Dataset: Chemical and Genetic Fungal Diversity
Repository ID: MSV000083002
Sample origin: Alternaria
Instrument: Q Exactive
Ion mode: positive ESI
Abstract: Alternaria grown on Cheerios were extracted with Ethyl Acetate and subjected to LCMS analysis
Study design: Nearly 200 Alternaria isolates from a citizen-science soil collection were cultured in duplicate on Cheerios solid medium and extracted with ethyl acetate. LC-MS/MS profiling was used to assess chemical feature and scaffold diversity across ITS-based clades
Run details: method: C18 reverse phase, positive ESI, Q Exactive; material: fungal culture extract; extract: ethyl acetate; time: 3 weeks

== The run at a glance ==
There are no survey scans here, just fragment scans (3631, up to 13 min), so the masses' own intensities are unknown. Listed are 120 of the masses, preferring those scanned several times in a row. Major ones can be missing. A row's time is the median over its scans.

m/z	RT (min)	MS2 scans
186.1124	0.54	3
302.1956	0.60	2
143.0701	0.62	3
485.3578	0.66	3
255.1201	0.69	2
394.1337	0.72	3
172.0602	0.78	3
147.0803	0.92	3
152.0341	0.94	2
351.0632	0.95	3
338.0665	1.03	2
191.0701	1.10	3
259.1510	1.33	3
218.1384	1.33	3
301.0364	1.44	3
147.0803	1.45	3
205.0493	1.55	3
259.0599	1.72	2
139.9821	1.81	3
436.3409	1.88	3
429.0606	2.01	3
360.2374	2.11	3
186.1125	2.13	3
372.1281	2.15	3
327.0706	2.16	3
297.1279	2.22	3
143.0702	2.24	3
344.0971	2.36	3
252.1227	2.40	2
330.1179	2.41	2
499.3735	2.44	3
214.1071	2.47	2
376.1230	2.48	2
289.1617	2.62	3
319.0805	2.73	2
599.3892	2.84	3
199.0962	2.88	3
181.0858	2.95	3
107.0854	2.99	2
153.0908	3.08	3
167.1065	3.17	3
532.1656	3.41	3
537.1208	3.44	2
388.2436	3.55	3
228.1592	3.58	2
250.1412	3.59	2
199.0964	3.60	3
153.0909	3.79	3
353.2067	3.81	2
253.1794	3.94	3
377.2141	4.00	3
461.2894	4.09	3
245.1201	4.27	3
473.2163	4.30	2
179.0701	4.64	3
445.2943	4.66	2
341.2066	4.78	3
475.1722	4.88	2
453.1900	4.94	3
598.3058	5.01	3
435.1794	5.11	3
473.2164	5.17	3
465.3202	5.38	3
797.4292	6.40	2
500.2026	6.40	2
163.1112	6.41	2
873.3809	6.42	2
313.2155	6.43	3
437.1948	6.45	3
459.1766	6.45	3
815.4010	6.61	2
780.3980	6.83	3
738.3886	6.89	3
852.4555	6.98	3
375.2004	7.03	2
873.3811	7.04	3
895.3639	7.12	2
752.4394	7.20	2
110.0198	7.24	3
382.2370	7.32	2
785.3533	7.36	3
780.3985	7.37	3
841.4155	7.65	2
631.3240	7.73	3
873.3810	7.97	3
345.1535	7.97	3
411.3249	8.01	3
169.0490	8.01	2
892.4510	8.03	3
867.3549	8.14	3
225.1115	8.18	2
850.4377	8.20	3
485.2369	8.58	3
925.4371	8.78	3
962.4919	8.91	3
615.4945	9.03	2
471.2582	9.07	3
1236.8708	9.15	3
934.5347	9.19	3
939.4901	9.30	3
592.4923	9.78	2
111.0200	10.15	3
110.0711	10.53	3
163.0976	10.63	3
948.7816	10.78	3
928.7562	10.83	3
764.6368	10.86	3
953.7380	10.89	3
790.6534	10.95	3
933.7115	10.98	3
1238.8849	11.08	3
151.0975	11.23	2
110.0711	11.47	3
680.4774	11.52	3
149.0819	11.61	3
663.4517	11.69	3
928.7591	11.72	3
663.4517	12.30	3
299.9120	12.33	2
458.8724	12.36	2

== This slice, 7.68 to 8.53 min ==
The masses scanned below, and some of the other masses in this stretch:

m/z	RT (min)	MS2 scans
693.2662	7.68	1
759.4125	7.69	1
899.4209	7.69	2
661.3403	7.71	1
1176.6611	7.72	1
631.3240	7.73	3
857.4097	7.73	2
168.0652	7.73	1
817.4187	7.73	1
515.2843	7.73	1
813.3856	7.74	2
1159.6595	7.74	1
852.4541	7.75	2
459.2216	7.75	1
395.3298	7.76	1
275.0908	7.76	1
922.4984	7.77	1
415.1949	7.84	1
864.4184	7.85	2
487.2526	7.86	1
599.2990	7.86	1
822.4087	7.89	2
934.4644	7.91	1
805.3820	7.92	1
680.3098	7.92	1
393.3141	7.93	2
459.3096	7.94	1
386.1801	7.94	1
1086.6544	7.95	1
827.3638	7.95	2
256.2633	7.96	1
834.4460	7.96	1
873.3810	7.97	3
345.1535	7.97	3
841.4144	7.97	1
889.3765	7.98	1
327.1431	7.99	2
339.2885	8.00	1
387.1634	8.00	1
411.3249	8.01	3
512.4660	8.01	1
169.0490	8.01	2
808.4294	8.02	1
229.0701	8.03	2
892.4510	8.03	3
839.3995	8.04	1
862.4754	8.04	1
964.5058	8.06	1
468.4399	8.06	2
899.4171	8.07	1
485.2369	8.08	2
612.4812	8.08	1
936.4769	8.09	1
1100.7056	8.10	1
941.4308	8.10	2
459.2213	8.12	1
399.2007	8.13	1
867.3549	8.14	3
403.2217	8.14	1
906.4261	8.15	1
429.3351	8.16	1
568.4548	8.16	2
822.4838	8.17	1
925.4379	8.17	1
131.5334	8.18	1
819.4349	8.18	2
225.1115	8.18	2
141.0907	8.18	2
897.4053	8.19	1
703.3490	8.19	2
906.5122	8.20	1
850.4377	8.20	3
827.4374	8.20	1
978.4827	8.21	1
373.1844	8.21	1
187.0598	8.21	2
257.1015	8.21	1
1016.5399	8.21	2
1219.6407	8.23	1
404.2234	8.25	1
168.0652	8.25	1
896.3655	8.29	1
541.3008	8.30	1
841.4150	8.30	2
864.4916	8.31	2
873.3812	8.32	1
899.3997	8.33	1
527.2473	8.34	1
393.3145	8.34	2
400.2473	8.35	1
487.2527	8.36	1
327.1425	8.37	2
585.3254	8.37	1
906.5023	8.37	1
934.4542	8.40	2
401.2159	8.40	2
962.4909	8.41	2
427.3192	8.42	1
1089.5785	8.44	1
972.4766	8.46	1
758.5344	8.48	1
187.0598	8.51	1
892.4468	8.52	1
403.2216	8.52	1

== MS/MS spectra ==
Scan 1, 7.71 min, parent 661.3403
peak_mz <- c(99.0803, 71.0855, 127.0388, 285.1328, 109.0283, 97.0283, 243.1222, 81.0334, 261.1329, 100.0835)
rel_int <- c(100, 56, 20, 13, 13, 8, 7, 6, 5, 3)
Low-mass fragments fit 127.0388 C6H7O3+, 109.0283 C6H5O2+, 99.0803 C6H11O+, 97.0283 C5H5O2+, 81.0334 C5H5O+, 71.0855 C5H11+. Candidate ion formulas, none certain: C32H53O14+, score 0.24.

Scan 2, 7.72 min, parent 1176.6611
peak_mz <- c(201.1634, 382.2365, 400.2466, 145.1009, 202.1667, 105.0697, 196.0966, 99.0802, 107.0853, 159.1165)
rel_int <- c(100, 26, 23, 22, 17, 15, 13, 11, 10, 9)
Low-mass fragments fit 159.1165 C12H15+, 145.1009 C11H13+, 107.0853 C8H11+, 105.0697 C8H9+, 99.0802 C6H11O+.

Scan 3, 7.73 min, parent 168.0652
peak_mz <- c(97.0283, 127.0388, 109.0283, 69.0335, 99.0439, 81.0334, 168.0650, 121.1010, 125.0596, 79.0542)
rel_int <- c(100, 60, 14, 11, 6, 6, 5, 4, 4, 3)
The ion is C8H10NO3+.
Annotated peaks:
  69.0335 = C4H5O+ (C4H5NO2 lost)
  81.0334 = C5H5O+ (C3H5NO2 lost)
  97.0283 = C5H5O2+ (C3H5NO lost)
  99.0439 = C5H7O2+ (C3H3NO lost)
  109.0283 = C6H5O2+ (C2H5NO lost)
  127.0388 = C6H7O3+ (C2H3N lost)
  168.0650 = precursor

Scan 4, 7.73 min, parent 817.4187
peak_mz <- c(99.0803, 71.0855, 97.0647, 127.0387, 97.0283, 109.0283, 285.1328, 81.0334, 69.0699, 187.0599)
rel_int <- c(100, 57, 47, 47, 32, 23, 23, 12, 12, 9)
Low-mass fragments fit 127.0387 C6H7O3+, 109.0283 C6H5O2+, 99.0803 C6H11O+, 97.0647 C6H9O+, 97.0283 C5H5O2+, 81.0334 C5H5O+, 71.0855 C5H11+, 69.0699 C5H9+.

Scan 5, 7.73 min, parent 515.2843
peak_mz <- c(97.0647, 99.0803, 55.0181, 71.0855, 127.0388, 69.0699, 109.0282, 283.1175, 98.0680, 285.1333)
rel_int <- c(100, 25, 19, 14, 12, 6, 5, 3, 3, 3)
Candidate ion formulas, none certain: C26H43O10+, score 0.88. If C26H43O10+: fragments: 127.0388 C6H7O3+, 109.0282 C6H5O2+, 99.0803 C6H11O+, 97.0647 C6H9O+, 71.0855 C5H11+, 69.0699 C5H9+, 55.0181 C3H3O+.

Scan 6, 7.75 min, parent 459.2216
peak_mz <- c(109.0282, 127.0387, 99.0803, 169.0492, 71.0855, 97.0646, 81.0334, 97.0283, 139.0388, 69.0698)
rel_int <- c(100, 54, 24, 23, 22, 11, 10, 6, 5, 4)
The ion is C22H35O10+.
Annotated peaks:
  71.0855 = C5H11+
  81.0334 = C5H5O+
  97.0283 = C5H5O2+
  97.0646 = C6H9O+
  99.0803 = C6H11O+
  109.0282 = C6H5O2+
  127.0387 = C6H7O3+
  139.0388 = C7H7O3+
  169.0492 = C8H9O4+

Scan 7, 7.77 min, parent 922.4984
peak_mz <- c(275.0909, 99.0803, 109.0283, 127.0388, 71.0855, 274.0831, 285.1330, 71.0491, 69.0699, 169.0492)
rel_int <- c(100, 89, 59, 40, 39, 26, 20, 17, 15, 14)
Low-mass fragments fit 169.0492 C8H9O4+, 127.0388 C6H7O3+, 109.0283 C6H5O2+, 99.0803 C6H11O+, 71.0855 C5H11+, 71.0491 C4H7O+, 69.0699 C5H9+.

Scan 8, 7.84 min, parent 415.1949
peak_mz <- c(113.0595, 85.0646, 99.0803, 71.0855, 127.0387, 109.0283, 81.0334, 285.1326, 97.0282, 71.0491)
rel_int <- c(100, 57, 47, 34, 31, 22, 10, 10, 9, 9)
Candidate ion formulas, none certain: C20H31O9+, score 0.65. If right, neutral C20H30O9, [M+H]+. If C20H31O9+: assigned product ions: 285.1326 C14H21O6+, 127.0387 C6H7O3+, 113.0595 C6H9O2+, 109.0283 C6H5O2+, 99.0803 C6H11O+, 97.0282 C5H5O2+, 85.0646 C5H9O+, 81.0334 C5H5O+, 71.0855 C5H11+, 71.0491 C4H7O+.

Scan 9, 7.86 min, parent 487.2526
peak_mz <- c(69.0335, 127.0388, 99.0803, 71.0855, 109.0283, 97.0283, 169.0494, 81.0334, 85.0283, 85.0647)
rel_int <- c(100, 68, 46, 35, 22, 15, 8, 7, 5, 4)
The ion is C24H39O10+. Class: Saccharolipids.
Annotated peaks:
  69.0335 = C4H5O+
  71.0855 = C5H11+
  81.0334 = C5H5O+
  85.0283 = C4H5O2+
  85.0647 = C5H9O+
  97.0283 = C5H5O2+
  99.0803 = C6H11O+
  109.0283 = C6H5O2+
  127.0388 = C6H7O3+
  169.0494 = C8H9O4+

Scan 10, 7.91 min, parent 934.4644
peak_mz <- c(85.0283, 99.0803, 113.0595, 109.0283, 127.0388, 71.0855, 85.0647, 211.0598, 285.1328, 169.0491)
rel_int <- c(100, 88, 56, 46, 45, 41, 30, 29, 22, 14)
Best ion formula, uncertain: C44H72NO20+.
Annotated peaks:
  71.0855 = C5H11+
  85.0283 = C4H5O2+
  85.0647 = C5H9O+
  99.0803 = C6H11O+
  109.0283 = C6H5O2+
  113.0595 = C6H9O2+
  127.0388 = C6H7O3+
  169.0491 = C8H9O4+
  211.0598 = C10H11O5+
  285.1328 = C14H21O6+

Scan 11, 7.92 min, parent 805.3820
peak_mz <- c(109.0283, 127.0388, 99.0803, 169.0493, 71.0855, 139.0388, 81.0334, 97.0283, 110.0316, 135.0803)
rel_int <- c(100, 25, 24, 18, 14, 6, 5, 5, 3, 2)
The ion is C38H61O18+.
Annotated peaks:
  71.0855 = C5H11+
  81.0334 = C5H5O+
  97.0283 = C5H5O2+
  99.0803 = C6H11O+
  109.0283 = C6H5O2+
  127.0388 = C6H7O3+
  139.0388 = C7H7O3+
  169.0493 = C8H9O4+

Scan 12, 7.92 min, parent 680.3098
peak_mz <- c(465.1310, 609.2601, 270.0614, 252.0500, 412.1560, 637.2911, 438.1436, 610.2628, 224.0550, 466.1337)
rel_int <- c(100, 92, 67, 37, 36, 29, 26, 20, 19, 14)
No confident match or formula.

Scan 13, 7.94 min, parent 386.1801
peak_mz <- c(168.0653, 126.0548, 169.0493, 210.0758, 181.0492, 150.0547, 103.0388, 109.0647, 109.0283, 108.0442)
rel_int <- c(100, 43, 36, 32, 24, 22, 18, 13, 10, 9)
The ion is C18H28NO8+.
Annotated peaks:
  103.0388 = C4H7O3+
  108.0442 = C6H6NO+
  109.0283 = C6H5O2+
  109.0647 = C7H9O+
  126.0548 = C6H8NO2+
  150.0547 = C8H8NO2+
  168.0653 = C8H10NO3+
  169.0493 = C8H9O4+
  181.0492 = C9H9O4+
  210.0758 = C10H12NO4+

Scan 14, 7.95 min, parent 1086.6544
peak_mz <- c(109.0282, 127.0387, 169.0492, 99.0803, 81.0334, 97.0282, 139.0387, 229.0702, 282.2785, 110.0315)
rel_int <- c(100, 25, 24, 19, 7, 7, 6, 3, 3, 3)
Low-mass fragments fit 139.0387 C7H7O3+, 127.0387 C6H7O3+, 109.0282 C6H5O2+, 99.0803 C6H11O+, 97.0282 C5H5O2+, 81.0334 C5H5O+.

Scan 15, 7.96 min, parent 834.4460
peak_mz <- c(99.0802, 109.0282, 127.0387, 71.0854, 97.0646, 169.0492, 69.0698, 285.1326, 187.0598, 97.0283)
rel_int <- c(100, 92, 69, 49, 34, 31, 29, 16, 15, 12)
Likely formula C40H64O17 ([M+NH4]+, ion C40H68NO17+).
Annotated peaks:
  69.0698 = C5H9+
  71.0854 = C5H11+
  97.0283 = C5H5O2+
  97.0646 = C6H9O+
  99.0802 = C6H11O+
  109.0282 = C6H5O2+
  127.0387 = C6H7O3+
  169.0492 = C8H9O4+
  187.0598 = C8H11O5+
  285.1326 = C14H21O6+

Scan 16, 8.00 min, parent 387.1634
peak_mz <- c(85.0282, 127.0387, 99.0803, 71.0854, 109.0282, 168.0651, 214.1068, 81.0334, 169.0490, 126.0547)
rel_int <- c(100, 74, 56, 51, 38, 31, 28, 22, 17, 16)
Best ion formula, uncertain: C18H27O9+.
Annotated peaks:
  71.0854 = C5H11+
  81.0334 = C5H5O+
  85.0282 = C4H5O2+
  99.0803 = C6H11O+
  109.0282 = C6H5O2+
  127.0387 = C6H7O3+
  169.0490 = C8H9O4+

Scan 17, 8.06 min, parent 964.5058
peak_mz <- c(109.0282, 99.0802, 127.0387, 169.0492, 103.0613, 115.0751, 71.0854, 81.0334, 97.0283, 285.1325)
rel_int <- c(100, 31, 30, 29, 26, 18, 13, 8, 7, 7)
Low-mass fragments fit 127.0387 C6H7O3+, 115.0751 C6H11O2+, 109.0282 C6H5O2+, 99.0802 C6H11O+, 97.0283 C5H5O2+, 81.0334 C5H5O+, 71.0854 C5H11+.

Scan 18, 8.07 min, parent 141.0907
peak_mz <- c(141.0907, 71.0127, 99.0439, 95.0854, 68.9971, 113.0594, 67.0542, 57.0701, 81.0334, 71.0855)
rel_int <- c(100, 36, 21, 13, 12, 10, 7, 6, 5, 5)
The ion is C8H13O2+.
Annotated peaks:
  57.0701 = C4H9+ (C4H4O2 lost)
  67.0542 = C5H7+ (C3H6O2 lost)
  68.9971 = C3HO2+ (C5H12 lost)
  71.0127 = C3H3O2+ (C5H10 lost)
  71.0855 = C5H11+ (C3H2O2 lost)
  81.0334 = C5H5O+ (C3H8O lost)
  95.0854 = C7H11+ (CH2O2 lost)
  99.0439 = C5H7O2+ (C3H6 lost)
  113.0594 = C6H9O2+ (C2H4 lost)
  141.0907 = precursor

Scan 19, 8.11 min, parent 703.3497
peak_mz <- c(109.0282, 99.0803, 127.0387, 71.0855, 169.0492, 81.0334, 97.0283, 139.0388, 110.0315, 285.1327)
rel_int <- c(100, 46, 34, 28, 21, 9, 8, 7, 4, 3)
Low-mass fragments fit 169.0492 C8H9O4+, 139.0388 C7H7O3+, 127.0387 C6H7O3+, 109.0282 C6H5O2+, 99.0803 C6H11O+, 97.0283 C5H5O2+, 81.0334 C5H5O+, 71.0855 C5H11+. Candidate ion formulas, none certain: C32H56NaO15+, score 0.35; C34H55O15+, score 0.15.

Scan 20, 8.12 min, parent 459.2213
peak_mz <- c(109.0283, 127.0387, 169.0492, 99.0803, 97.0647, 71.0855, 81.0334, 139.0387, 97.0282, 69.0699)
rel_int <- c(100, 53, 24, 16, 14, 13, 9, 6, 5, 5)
The ion is C22H35O10+.
Annotated peaks:
  69.0699 = C5H9+
  71.0855 = C5H11+
  81.0334 = C5H5O+
  97.0282 = C5H5O2+
  97.0647 = C6H9O+
  99.0803 = C6H11O+
  109.0283 = C6H5O2+
  127.0387 = C6H7O3+
  139.0387 = C7H7O3+
  169.0492 = C8H9O4+

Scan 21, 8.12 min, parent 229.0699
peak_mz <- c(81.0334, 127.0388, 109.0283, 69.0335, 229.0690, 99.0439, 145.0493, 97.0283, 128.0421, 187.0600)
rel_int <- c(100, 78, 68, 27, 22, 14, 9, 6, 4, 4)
The ion is C10H13O6+.
Annotated peaks:
  69.0335 = C4H5O+
  81.0334 = C5H5O+
  97.0283 = C5H5O2+
  99.0439 = C5H7O2+
  109.0283 = C6H5O2+
  127.0388 = C6H7O3+
  145.0493 = C6H9O4+ (C4H4O2 lost)
  229.0690 = precursor

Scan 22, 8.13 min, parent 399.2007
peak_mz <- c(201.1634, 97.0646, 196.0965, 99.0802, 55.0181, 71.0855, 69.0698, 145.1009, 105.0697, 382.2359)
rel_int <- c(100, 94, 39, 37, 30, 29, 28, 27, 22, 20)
Low-mass fragments fit 145.1009 C11H13+, 105.0697 C8H9+, 99.0802 C6H11O+, 97.0646 C6H9O+, 71.0855 C5H11+, 69.0698 C5H9+, 55.0181 C3H3O+.

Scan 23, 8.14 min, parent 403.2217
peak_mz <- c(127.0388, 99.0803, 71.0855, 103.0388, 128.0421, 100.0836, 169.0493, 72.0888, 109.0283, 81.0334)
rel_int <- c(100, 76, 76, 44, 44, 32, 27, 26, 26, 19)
Low-mass fragments fit 169.0493 C8H9O4+, 127.0388 C6H7O3+, 109.0283 C6H5O2+, 103.0388 C4H7O3+, 99.0803 C6H11O+, 81.0334 C5H5O+, 71.0855 C5H11+. Candidate ion formulas, none certain: C22H31N2O5+, score 0.22.

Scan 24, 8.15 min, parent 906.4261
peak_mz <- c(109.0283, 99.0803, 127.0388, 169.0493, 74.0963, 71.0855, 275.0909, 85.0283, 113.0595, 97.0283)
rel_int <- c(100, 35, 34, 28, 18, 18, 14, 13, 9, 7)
Low-mass fragments fit 169.0493 C8H9O4+, 127.0388 C6H7O3+, 113.0595 C6H9O2+, 109.0283 C6H5O2+, 99.0803 C6H11O+, 97.0283 C5H5O2+, 85.0283 C4H5O2+, 74.0963 C4H12N+, 71.0855 C5H11+.

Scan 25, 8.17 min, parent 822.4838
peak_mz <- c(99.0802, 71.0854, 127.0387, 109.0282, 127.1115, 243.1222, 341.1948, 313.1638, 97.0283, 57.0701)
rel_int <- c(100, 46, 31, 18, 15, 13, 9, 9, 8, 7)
Low-mass fragments fit 127.1115 C8H15O+, 127.0387 C6H7O3+, 109.0282 C6H5O2+, 99.0802 C6H11O+, 97.0283 C5H5O2+, 71.0854 C5H11+, 57.0701 C4H9+.

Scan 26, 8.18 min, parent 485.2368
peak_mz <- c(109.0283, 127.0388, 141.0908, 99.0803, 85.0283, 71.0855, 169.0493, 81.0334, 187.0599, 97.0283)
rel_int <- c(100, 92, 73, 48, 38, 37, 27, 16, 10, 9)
Best ion formula, uncertain: C24H37O10+.
Annotated peaks:
  71.0855 = C5H11+
  81.0334 = C5H5O+
  85.0283 = C4H5O2+
  97.0283 = C5H5O2+
  99.0803 = C6H11O+
  109.0283 = C6H5O2+
  127.0388 = C6H7O3+
  141.0908 = C8H13O2+
  169.0493 = C8H9O4+
  187.0599 = C8H11O5+

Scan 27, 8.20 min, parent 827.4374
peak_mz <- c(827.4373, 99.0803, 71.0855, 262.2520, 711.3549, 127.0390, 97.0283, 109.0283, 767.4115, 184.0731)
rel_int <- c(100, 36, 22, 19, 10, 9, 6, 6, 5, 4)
Low-mass fragments fit 127.0390 C6H7O3+, 109.0283 C6H5O2+, 99.0803 C6H11O+, 97.0283 C5H5O2+, 71.0855 C5H11+.

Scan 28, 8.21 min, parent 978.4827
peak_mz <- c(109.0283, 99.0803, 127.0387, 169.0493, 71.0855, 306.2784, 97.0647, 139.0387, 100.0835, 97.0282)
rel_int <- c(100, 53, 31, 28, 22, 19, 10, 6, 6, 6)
Low-mass fragments fit 169.0493 C8H9O4+, 139.0387 C7H7O3+, 127.0387 C6H7O3+, 109.0283 C6H5O2+, 99.0803 C6H11O+, 97.0647 C6H9O+, 97.0282 C5H5O2+, 71.0855 C5H11+.

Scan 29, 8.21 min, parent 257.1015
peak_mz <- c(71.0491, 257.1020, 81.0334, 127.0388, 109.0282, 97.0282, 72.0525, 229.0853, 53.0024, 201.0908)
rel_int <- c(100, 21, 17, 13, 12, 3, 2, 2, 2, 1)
The ion is C12H17O6+.
Annotated peaks:
  71.0491 = C4H7O+
  81.0334 = C5H5O+
  109.0282 = C6H5O2+
  127.0388 = C6H7O3+
  257.1020 = precursor

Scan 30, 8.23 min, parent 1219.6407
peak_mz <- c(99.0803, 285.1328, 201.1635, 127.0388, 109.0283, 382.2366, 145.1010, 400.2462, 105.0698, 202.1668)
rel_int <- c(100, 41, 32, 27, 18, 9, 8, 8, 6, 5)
Low-mass fragments fit 145.1010 C11H13+, 127.0388 C6H7O3+, 109.0283 C6H5O2+, 105.0698 C8H9+, 99.0803 C6H11O+.

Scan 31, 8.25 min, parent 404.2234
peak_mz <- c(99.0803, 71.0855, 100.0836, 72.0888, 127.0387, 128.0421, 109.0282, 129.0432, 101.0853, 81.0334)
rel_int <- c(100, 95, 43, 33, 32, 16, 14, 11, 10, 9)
Low-mass fragments fit 127.0387 C6H7O3+, 109.0282 C6H5O2+, 99.0803 C6H11O+, 81.0334 C5H5O+, 71.0855 C5H11+.

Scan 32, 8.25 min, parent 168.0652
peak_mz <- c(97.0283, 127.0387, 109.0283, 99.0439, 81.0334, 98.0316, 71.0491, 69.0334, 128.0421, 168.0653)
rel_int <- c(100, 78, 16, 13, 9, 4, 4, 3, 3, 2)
The ion is C8H10NO3+.
Annotated peaks:
  81.0334 = C5H5O+ (C3H5NO2 lost)
  97.0283 = C5H5O2+ (C3H5NO lost)
  99.0439 = C5H7O2+ (C3H3NO lost)
  109.0283 = C6H5O2+ (C2H5NO lost)
  127.0387 = C6H7O3+ (C2H3N lost)
  168.0653 = precursor

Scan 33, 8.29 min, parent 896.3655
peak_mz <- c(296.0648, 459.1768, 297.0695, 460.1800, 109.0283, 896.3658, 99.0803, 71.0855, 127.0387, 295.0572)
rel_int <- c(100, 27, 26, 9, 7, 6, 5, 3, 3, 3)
Low-mass fragments fit 109.0283 C6H5O2+, 99.0803 C6H11O+.

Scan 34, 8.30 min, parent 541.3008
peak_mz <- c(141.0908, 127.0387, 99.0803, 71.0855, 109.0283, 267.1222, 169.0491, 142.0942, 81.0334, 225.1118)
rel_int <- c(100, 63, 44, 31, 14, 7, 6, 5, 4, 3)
Low-mass fragments fit 141.0908 C8H13O2+, 127.0387 C6H7O3+, 109.0283 C6H5O2+, 99.0803 C6H11O+, 71.0855 C5H11+. Candidate ion formulas, none certain: C28H45O10+, score 0.40.

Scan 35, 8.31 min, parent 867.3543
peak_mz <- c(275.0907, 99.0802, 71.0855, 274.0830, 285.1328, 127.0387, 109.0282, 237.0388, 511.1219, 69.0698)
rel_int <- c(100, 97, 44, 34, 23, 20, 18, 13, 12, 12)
Low-mass fragments fit 127.0387 C6H7O3+, 109.0282 C6H5O2+, 99.0802 C6H11O+, 71.0855 C5H11+, 69.0698 C5H9+.

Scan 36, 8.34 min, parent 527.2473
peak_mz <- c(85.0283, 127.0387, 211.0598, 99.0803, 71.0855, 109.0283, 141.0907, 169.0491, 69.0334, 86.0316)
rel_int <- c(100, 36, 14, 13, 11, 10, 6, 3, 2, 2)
Best ion formula, uncertain: C26H39O11+.
Annotated peaks:
  71.0855 = C5H11+
  85.0283 = C4H5O2+
  99.0803 = C6H11O+
  109.0283 = C6H5O2+
  127.0387 = C6H7O3+
  141.0907 = C8H13O2+
  211.0598 = C10H11O5+

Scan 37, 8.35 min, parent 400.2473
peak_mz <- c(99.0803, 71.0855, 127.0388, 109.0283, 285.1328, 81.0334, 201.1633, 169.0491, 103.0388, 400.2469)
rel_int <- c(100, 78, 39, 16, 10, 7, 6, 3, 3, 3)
The ion is C24H34NO4+. A better scan would help confirm this.
Annotated peaks:
  71.0855 = C5H11+
  81.0334 = C5H5O+
  99.0803 = C6H11O+
  109.0283 = C6H5O2+
  127.0388 = C6H7O3+
  201.1633 = C15H21+
  400.2469 = precursor

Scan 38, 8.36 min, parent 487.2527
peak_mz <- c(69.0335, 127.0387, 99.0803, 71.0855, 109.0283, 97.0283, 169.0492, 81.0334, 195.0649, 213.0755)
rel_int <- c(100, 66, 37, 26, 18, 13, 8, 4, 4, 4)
The ion is C24H39O10+. Class: Saccharolipids.
Annotated peaks:
  69.0335 = C4H5O+
  71.0855 = C5H11+
  81.0334 = C5H5O+
  97.0283 = C5H5O2+
  99.0803 = C6H11O+
  109.0283 = C6H5O2+
  127.0387 = C6H7O3+
  169.0492 = C8H9O4+
  195.0649 = C10H11O4+

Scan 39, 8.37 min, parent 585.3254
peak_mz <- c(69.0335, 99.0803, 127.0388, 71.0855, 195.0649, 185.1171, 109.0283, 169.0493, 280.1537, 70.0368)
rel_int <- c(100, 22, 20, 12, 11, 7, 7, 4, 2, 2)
Candidate ion formulas, none certain: C30H49O11+, score 0.84. If C30H49O11+: assigned product ions: 195.0649 C10H11O4+, 185.1171 C10H17O3+, 127.0388 C6H7O3+, 109.0283 C6H5O2+, 99.0803 C6H11O+, 71.0855 C5H11+, 69.0335 C4H5O+.

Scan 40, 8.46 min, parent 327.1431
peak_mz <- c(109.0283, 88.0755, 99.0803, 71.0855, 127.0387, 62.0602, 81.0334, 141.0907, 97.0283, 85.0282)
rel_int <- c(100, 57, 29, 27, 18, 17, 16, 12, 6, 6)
The ion is C16H23O7+.
Annotated peaks:
  71.0855 = C5H11+
  81.0334 = C5H5O+
  85.0282 = C4H5O2+
  97.0283 = C5H5O2+
  99.0803 = C6H11O+
  109.0283 = C6H5O2+
  127.0387 = C6H7O3+
  141.0907 = C8H13O2+

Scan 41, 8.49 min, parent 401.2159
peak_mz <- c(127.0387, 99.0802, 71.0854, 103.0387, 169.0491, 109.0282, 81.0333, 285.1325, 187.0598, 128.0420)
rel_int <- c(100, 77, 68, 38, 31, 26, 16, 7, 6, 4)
Best ion formula, uncertain: C20H33O8+.
Annotated peaks:
  71.0854 = C5H11+
  81.0333 = C5H5O+
  99.0802 = C6H11O+
  103.0387 = C4H7O3+
  109.0282 = C6H5O2+
  127.0387 = C6H7O3+
  169.0491 = C8H9O4+
  187.0598 = C8H11O5+
  285.1325 = C14H21O6+

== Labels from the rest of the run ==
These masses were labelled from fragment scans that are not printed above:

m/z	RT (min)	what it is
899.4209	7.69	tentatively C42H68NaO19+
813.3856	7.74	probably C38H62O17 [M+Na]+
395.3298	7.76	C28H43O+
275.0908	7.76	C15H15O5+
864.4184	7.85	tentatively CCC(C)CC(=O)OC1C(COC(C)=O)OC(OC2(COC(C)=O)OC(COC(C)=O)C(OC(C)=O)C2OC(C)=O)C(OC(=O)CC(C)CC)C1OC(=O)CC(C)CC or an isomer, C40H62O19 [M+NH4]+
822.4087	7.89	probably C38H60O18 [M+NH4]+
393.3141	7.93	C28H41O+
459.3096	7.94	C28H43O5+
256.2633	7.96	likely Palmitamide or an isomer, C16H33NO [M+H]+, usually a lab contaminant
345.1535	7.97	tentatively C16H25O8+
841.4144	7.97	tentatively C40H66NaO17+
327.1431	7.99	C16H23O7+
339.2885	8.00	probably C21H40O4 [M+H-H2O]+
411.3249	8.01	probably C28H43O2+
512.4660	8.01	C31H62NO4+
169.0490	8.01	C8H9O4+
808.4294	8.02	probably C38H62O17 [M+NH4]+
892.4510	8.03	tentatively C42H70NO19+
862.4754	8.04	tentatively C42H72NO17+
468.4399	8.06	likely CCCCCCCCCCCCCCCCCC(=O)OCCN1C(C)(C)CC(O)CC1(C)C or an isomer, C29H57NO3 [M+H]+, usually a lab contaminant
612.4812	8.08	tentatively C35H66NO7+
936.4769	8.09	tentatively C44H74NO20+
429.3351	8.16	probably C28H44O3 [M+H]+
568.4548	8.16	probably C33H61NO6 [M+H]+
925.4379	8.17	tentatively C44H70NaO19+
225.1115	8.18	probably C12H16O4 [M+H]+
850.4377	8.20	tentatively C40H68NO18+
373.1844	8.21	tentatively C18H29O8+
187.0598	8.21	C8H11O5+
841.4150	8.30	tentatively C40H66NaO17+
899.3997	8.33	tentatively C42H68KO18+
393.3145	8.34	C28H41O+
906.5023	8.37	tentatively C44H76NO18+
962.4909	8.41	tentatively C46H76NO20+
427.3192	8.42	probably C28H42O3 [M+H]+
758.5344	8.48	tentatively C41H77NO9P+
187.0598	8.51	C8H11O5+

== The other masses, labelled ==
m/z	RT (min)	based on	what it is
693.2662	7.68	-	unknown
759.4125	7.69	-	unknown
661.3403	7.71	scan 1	unknown
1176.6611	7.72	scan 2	unknown
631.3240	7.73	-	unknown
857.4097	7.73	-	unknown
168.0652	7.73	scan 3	C8H10NO3+
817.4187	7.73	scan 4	unknown
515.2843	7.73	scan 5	unknown
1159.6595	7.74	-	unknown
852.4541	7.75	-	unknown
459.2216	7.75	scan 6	C22H35O10+
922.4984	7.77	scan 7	unknown
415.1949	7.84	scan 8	unknown
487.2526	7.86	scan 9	C24H39O10+
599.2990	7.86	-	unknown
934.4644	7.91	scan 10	tentatively C44H72NO20+
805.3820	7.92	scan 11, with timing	probably [M+H]+ of the molecule that gives 822.4087 (C38H60O18)
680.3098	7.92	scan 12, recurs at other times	unknown (perhaps background, or a peak's tail)
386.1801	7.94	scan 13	C18H28NO8+
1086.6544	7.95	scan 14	unknown
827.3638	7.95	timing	probably [M+Na]+ of the molecule that gives 822.4087 (C38H60O18)
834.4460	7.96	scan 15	probably C40H64O17 [M+NH4]+
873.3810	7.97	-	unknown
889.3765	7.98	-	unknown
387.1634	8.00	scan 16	tentatively C18H27O9+
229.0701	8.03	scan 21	C10H13O6+
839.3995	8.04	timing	probably [M+Na]+ of the molecule that gives 834.4460 (C40H64O17)
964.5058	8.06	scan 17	unknown
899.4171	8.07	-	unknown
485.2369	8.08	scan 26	tentatively C24H37O10+
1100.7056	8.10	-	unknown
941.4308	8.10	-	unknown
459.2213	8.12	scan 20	C22H35O10+
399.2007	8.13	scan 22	unknown
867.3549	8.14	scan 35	unknown
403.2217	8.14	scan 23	unknown
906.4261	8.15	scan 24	unknown
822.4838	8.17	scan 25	unknown
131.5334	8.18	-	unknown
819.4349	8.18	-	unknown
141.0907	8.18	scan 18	C8H13O2+
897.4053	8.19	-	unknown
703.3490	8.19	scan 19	unknown
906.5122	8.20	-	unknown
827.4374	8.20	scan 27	unknown
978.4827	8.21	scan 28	unknown
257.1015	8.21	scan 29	C12H17O6+
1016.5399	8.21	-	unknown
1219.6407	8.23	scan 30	unknown
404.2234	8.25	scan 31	unknown
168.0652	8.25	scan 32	C8H10NO3+
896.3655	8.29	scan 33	unknown
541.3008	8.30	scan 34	unknown
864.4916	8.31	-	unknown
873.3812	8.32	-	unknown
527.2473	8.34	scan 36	tentatively C26H39O11+
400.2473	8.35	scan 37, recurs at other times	probably C24H34NO4+ (perhaps background, or a peak's tail)
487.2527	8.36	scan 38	C24H39O10+
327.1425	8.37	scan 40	C16H23O7+
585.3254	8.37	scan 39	unknown
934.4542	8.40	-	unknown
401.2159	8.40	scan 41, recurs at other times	tentatively C20H33O8+ (perhaps background, or a peak's tail)
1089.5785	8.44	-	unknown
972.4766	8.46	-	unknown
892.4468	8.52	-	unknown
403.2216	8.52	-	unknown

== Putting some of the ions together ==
- At 7.89 min, 3 masses probably come from one molecule, C38H60O18: 822.4087 [M+NH4]+, 805.3820 [M+H]+ and 827.3638 [M+Na]+.
- At 7.96 min, 2 masses probably come from one molecule, C40H64O17: 834.4460 [M+NH4]+ and 839.3995 [M+Na]+.